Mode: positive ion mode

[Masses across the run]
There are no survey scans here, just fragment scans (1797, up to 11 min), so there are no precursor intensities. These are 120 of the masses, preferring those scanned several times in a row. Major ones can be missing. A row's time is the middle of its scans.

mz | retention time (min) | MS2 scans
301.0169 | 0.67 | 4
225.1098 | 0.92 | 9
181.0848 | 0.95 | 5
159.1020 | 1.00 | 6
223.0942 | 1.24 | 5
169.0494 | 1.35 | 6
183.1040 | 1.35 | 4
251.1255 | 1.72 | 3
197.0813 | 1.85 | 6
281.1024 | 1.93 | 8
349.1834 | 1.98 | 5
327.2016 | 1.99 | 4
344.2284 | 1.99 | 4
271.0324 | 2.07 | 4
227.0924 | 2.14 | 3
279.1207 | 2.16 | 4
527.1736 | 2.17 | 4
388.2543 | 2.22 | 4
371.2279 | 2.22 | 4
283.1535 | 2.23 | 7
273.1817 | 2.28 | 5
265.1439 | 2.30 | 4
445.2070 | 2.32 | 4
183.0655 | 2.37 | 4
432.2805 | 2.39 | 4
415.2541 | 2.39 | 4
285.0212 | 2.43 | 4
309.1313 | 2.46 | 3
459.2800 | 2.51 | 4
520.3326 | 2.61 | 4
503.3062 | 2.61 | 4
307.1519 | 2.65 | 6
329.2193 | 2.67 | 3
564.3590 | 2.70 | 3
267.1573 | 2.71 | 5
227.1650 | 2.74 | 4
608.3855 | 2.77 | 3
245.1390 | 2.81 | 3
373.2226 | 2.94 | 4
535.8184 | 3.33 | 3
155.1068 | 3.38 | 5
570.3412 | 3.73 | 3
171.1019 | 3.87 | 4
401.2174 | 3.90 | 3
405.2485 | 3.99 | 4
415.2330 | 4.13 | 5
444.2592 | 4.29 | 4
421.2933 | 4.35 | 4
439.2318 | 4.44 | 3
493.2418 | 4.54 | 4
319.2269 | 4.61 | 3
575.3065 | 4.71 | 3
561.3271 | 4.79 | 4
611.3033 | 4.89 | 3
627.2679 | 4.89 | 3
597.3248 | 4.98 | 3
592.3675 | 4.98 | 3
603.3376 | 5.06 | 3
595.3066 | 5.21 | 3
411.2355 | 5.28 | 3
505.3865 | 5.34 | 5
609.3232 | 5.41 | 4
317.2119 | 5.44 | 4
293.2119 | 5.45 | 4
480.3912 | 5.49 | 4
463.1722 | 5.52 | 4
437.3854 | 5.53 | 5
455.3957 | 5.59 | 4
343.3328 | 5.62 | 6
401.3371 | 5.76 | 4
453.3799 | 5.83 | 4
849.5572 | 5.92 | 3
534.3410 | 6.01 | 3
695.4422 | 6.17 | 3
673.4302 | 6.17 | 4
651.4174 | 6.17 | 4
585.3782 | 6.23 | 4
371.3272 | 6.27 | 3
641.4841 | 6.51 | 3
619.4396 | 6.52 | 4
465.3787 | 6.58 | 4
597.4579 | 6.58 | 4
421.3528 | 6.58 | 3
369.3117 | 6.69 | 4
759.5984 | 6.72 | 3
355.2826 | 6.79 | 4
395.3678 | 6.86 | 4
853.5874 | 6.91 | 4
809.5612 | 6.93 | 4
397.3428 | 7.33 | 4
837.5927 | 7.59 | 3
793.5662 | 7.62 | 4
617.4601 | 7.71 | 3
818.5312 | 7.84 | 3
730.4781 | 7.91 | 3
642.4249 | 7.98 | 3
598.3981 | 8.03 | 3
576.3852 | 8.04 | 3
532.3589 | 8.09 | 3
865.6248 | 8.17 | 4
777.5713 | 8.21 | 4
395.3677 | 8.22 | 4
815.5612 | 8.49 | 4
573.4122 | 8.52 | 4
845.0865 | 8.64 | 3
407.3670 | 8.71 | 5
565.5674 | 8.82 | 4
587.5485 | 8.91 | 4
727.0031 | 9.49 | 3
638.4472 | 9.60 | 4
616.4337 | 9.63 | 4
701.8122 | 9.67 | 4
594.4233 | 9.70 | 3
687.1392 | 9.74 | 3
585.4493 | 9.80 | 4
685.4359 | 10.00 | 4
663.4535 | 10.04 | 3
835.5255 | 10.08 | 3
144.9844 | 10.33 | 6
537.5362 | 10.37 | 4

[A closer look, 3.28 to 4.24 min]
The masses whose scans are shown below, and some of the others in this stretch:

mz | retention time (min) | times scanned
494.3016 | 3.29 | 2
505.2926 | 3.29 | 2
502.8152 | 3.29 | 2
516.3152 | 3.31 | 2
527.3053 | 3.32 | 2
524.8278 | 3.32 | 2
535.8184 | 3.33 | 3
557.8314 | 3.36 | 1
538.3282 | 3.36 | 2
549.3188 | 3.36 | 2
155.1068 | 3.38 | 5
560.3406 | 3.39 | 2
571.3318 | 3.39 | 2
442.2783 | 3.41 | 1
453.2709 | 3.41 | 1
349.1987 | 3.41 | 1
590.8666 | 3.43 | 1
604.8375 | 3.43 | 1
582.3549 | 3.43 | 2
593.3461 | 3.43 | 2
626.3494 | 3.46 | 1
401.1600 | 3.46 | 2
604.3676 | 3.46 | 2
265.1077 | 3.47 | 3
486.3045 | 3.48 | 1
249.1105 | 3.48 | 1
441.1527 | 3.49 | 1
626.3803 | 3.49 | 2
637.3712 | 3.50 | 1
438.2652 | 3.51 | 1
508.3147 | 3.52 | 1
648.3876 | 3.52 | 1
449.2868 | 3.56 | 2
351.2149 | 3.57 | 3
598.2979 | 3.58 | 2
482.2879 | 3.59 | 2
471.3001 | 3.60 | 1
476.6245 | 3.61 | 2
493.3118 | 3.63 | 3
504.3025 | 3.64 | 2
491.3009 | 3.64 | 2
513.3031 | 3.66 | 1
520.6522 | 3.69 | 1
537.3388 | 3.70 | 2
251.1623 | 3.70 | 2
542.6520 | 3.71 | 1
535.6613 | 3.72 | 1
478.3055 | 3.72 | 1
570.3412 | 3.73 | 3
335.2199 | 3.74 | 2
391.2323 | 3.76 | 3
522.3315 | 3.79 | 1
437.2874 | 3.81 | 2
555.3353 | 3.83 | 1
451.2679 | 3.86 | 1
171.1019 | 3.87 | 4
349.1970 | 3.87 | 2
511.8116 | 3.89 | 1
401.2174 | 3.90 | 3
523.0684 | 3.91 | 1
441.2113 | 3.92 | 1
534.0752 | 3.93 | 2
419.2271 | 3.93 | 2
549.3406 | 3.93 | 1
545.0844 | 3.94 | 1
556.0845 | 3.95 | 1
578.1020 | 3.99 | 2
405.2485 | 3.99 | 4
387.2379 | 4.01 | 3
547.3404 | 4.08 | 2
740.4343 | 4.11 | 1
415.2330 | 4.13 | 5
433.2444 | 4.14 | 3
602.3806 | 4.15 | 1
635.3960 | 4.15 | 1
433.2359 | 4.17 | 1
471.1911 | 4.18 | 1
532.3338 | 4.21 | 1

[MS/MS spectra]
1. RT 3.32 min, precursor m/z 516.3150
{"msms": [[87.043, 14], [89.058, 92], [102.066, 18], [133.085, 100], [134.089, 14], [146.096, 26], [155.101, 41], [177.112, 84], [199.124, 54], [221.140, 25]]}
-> Tentative composition C26H46NO9+. A better scan would help confirm this.
Fragment ions: 87.043: C4H7O2+; 133.085: C6H13O3+; 146.096: C10H12N+; 221.140: C13H19NO2+•

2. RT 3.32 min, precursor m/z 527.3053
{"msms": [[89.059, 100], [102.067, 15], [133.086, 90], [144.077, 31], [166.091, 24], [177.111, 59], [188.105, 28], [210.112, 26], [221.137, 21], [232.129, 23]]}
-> Tentative composition C24H47O12+. A better scan would help confirm this.
Fragment ions: 89.059: C4H9O2+; 133.086: C6H13O3+; 221.137: C10H21O5+

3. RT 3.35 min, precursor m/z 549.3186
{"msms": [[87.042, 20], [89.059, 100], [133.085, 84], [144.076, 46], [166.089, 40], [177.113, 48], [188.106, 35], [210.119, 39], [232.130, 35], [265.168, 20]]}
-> Low-mass fragments fit 144.076 C5H10N3O2+, 89.059 C4H9O2+.

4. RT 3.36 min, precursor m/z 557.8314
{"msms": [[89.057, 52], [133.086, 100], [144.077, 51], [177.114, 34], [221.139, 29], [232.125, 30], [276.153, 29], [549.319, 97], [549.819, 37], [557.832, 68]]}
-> Low-mass fragments fit 144.077 C5H10N3O2+, 133.086 C6H13O3+.

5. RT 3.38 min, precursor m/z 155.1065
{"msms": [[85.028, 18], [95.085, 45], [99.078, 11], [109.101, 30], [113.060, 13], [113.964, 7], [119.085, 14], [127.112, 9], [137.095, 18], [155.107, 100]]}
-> Tentative composition C9H15O2+. A better scan would help confirm this.
Fragment ions: 85.028: C4H5O2+ loss of C5H10; 95.085: C7H11+ loss of C2H4O2; 109.101: C8H13+ loss of CH2O2; 113.060: C6H9O2+ loss of C3H6; 119.085: C9H11+ loss of 2 H2O; 127.112: C8H15O+ loss of CO; 137.095: C9H13O+ loss of H2O; 155.107: C9H15O2+ precursor

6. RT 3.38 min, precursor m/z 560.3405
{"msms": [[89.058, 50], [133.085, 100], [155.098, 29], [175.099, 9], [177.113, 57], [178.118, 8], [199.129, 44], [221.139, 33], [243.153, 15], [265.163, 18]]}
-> Tentative composition C28H50NO10+. A better scan would help confirm this.
Fragment ions: 133.085: C6H13O3+; 221.139: C10H21O5+; 265.163: C12H25O6+

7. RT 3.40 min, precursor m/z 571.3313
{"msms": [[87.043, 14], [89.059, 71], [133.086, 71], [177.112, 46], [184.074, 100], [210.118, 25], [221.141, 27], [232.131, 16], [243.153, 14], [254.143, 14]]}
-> Low-mass fragments fit 133.086 C6H13O3+.

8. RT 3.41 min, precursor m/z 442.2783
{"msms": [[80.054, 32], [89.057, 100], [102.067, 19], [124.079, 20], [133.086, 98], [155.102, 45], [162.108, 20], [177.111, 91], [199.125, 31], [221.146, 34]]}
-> Tentative composition C23H40NO7+. A better scan would help confirm this. Some main peaks are unassigned, so the spectrum may be mixed.

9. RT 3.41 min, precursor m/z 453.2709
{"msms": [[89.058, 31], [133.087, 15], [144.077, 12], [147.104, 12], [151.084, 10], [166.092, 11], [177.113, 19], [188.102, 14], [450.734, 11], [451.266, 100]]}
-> Tentative composition C21H41O10+. A better scan would help confirm this.

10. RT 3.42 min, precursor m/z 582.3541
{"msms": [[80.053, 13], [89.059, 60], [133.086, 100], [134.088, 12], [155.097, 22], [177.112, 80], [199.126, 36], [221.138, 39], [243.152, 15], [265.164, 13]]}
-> Low-mass fragments fit 133.086 C6H13O3+.

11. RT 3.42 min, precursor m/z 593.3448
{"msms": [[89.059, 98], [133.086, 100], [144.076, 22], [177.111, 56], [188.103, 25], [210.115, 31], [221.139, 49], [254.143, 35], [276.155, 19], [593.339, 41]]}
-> Low-mass fragments fit 144.076 C5H10N3O2+, 133.086 C6H13O3+, 89.059 C4H9O2+.

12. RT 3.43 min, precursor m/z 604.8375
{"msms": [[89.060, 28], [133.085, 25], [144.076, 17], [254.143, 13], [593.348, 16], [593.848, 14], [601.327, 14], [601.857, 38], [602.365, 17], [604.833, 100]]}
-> Low-mass fragments fit 144.076 C5H10N3O2+, 89.060 C4H9O2+.

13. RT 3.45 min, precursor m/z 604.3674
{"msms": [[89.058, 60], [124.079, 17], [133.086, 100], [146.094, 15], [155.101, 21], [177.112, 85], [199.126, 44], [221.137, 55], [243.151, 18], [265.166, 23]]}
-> Tentative composition C30H54NO11+. A better scan would help confirm this.
Fragment ions: 133.086: C6H13O3+; 221.137: C10H21O5+; 265.166: C15H23NO3+•

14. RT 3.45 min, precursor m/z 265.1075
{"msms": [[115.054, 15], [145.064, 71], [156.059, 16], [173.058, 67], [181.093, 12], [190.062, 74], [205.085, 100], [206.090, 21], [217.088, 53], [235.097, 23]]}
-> Ion formula C14H17O5+; adduct and structure open. A better scan would help confirm this.
Fragment ions: 115.054: C9H7+; 145.064: C10H9O+; 190.062: C11H10O3+•; 205.085: C12H13O3+ loss of C2H4O2; 235.097: C13H15O4+ loss of CH2O

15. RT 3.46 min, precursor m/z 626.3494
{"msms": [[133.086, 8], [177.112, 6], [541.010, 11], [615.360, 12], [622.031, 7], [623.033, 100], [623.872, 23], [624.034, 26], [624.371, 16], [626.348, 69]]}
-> Tentative composition C30H53NNaO11+. This ion alone may not settle the call. Some main peaks are unassigned, so the spectrum may be mixed.

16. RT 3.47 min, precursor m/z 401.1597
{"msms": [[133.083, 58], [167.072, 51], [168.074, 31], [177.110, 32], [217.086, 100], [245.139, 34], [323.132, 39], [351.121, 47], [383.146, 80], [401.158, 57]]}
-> Ion formula C22H25O7+; adduct and structure open.

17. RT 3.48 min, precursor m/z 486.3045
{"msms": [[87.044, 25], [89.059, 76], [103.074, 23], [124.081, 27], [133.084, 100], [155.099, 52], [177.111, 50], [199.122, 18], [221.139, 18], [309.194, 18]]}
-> Tentative composition C25H44NO8+. A better scan would help confirm this.

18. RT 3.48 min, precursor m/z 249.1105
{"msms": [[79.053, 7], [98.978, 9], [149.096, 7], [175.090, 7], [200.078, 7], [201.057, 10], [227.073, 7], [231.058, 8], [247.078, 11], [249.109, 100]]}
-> Tentative composition C12H18NaO4+. A better scan would help confirm this.

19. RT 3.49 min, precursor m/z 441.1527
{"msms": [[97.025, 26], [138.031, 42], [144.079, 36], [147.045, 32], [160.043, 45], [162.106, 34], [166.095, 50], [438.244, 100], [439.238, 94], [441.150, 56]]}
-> Tentative composition C22H26NaO8+. A better scan would help confirm this.

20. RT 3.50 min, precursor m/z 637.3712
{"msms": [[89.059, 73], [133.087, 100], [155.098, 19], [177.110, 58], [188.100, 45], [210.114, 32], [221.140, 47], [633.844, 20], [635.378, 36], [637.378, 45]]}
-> Low-mass fragments fit 89.059 C4H9O2+.

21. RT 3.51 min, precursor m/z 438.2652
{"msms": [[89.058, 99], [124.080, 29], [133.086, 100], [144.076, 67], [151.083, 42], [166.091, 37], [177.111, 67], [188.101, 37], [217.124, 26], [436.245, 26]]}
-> Low-mass fragments fit 144.076 C5H10N3O2+, 133.086 C6H13O3+.

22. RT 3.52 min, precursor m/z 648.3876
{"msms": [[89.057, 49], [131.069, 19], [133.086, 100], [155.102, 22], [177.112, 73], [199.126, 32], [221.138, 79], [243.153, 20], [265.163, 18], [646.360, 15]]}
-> Low-mass fragments fit 133.086 C6H13O3+.

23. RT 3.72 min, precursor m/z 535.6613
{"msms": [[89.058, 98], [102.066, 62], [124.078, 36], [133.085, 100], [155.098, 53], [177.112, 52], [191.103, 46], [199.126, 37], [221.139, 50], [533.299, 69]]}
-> Low-mass fragments fit 133.085 C6H13O3+, 102.066 C3H8N3O+.

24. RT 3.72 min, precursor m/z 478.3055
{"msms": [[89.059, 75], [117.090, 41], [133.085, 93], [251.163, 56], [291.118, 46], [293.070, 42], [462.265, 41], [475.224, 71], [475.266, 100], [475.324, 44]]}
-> Low-mass fragments fit 89.059 C4H9O2+.

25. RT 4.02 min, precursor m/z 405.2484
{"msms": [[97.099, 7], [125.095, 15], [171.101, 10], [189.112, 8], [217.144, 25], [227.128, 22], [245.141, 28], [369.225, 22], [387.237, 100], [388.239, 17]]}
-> Tentative composition C20H37O8+. A better scan would help confirm this.
Fragment ions: 125.095: C8H13O+; 171.101: C9H15O3+; 189.112: C9H17O4+; 217.144: C11H21O4+; 387.237: C20H35O7+ loss of H2O

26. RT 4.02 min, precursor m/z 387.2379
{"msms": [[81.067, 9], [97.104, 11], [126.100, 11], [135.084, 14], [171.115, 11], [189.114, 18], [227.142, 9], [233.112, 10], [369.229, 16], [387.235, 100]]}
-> Tentative composition C20H35O7+. A better scan would help confirm this.

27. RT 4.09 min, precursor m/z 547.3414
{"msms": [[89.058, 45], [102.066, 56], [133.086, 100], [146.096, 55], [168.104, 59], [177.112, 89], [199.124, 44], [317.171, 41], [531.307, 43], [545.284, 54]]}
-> Low-mass fragments fit 146.096 C10H12N+, 102.066 C3H8N3O+.

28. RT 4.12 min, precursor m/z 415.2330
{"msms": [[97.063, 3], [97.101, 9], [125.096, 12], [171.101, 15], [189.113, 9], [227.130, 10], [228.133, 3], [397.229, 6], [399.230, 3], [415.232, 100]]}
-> Tentative composition C21H35O8+. May be an in-source fragment.

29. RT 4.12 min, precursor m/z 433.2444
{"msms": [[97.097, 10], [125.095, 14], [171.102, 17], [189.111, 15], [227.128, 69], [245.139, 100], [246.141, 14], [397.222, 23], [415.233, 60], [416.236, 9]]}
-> Tentative composition C21H37O9+. A better scan would help confirm this.
Fragment ions: 125.095: C8H13O+; 171.102: C9H15O3+; 189.111: C9H17O4+; 227.128: C12H19O4+; 397.222: C21H33O7+ loss of 2 H2O; 415.233: C21H35O8+ loss of H2O

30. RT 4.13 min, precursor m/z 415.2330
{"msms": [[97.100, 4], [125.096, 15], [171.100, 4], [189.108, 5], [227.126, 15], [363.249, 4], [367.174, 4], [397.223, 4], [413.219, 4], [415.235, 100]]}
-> Low-mass fragments fit 125.096 C8H13O+. Formula candidates: C22H31N4O4+, score 0.09.

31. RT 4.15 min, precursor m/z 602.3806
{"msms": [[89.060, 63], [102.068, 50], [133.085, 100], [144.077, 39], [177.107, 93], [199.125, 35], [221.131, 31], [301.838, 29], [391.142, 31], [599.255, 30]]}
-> Low-mass fragments fit 89.060 C4H9O2+.

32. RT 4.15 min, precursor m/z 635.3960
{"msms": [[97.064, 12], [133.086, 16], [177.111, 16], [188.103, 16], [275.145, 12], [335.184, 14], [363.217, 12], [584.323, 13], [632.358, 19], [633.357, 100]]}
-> Low-mass fragments fit 133.086 C6H13O3+.

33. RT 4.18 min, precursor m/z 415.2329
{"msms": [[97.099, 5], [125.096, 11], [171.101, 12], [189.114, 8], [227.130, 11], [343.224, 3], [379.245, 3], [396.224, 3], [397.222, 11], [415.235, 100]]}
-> Precursor loses H2O to 397.222. Low-mass fragments fit 125.096 C8H13O+. Formula candidates: C22H31N4O4+, score 0.11.

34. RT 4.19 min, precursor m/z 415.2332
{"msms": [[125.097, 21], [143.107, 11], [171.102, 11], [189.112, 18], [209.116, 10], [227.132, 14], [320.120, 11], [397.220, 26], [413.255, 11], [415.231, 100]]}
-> Tentative composition C21H35O8+. A better scan would help confirm this.

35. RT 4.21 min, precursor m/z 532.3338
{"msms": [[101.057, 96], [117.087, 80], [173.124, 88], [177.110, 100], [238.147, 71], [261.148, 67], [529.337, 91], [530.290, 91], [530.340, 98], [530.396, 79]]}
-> Tentative composition C23H50NO12+. The call may need more than this one scan. Some main peaks are unassigned, so the spectrum may be mixed.

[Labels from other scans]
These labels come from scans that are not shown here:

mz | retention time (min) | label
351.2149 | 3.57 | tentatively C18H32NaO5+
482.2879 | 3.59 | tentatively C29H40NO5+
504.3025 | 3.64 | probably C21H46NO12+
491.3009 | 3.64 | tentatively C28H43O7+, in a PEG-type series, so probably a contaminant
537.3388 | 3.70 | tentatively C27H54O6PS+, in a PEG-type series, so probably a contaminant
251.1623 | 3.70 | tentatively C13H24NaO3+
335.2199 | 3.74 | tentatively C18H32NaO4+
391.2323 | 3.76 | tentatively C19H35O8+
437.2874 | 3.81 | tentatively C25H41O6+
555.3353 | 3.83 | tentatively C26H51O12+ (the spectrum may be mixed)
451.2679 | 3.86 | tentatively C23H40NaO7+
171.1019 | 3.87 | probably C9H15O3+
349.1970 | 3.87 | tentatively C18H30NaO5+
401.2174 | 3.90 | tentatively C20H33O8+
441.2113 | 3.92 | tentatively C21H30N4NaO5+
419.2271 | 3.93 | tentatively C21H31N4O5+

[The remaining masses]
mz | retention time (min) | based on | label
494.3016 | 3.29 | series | likely a PEG-type polymer or detergent, in a series 44.026 Da apart in neutral mass
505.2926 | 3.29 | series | likely a PEG-type polymer or detergent, in a series 44.026 Da apart in neutral mass
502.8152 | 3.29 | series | likely a PEG-type polymer or detergent, in a series 44.026 Da apart in neutral mass
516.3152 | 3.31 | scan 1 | tentatively C26H46NO9+, in a PEG-type series, so probably a contaminant
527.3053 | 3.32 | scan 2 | tentatively C24H47O12+, in a PEG-type series, so probably a contaminant
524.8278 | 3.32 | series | likely a PEG-type polymer or detergent, in a series 44.026 Da apart in neutral mass
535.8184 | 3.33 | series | likely a PEG-type polymer or detergent, in a series 44.026 Da apart in neutral mass
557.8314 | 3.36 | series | likely a PEG-type polymer or detergent, in a series 44.026 Da apart in neutral mass
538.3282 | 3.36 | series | likely a PEG-type polymer or detergent, in a series 44.026 Da apart in neutral mass
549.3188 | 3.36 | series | likely a PEG-type polymer or detergent, in a series 44.026 Da apart in neutral mass
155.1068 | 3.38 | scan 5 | tentatively C9H15O2+
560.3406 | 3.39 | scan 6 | tentatively C28H50NO10+, in a PEG-type series, so probably a contaminant
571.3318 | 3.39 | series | likely a PEG-type polymer or detergent, in a series 44.026 Da apart in neutral mass
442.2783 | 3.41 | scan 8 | tentatively C23H40NO7+ (the spectrum may be mixed)
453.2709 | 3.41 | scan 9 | tentatively C21H41O10+
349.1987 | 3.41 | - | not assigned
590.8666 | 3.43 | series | likely a PEG-type polymer or detergent, in a series 44.026 Da apart in neutral mass
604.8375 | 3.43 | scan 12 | not assigned
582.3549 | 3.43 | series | likely a PEG-type polymer or detergent, in a series 44.026 Da apart in neutral mass
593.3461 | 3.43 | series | likely a PEG-type polymer or detergent, in a series 44.026 Da apart in neutral mass
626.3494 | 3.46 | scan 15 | tentatively C30H53NNaO11+ (the spectrum may be mixed)
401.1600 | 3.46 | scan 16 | probably C22H25O7+
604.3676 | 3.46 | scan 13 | tentatively C30H54NO11+, in a PEG-type series, so probably a contaminant
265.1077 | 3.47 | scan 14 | probably C14H17O5+
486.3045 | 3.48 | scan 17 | tentatively C25H44NO8+
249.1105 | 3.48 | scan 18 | tentatively C12H18NaO4+
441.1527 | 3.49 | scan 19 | tentatively C22H26NaO8+
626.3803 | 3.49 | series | likely a PEG-type polymer or detergent, in a series 44.026 Da apart in neutral mass
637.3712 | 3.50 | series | likely a PEG-type polymer or detergent, in a series 44.026 Da apart in neutral mass
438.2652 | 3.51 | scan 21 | not assigned
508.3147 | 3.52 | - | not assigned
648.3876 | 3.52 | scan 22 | not assigned
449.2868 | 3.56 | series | likely a PEG-type polymer or detergent, in a series 44.026 Da apart in neutral mass
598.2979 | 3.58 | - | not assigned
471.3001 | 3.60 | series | likely a PEG-type polymer or detergent, in a series 44.026 Da apart in neutral mass
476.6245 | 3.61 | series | likely a PEG-type polymer or detergent, in a series 44.026 Da apart in neutral mass
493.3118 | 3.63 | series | likely a PEG-type polymer or detergent, in a series 44.026 Da apart in neutral mass
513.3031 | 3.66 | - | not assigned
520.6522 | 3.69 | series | likely a PEG-type polymer or detergent, in a series 44.026 Da apart in neutral mass
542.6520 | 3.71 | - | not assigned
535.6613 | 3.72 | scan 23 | not assigned
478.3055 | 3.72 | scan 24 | not assigned
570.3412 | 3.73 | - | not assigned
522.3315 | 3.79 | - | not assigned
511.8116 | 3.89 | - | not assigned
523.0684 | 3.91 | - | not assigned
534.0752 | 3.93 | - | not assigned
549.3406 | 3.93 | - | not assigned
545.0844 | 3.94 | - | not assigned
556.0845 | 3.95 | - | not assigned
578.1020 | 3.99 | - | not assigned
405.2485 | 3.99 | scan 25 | tentatively C20H37O8+
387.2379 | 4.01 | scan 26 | tentatively C20H35O7+
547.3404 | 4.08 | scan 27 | not assigned
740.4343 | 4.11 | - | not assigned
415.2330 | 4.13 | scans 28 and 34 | tentatively C21H35O8+
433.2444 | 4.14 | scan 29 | tentatively C21H37O9+
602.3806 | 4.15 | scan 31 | not assigned
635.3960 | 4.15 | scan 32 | not assigned
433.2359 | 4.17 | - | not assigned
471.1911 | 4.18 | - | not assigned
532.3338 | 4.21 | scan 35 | tentatively C23H50NO12+ (the spectrum may be mixed)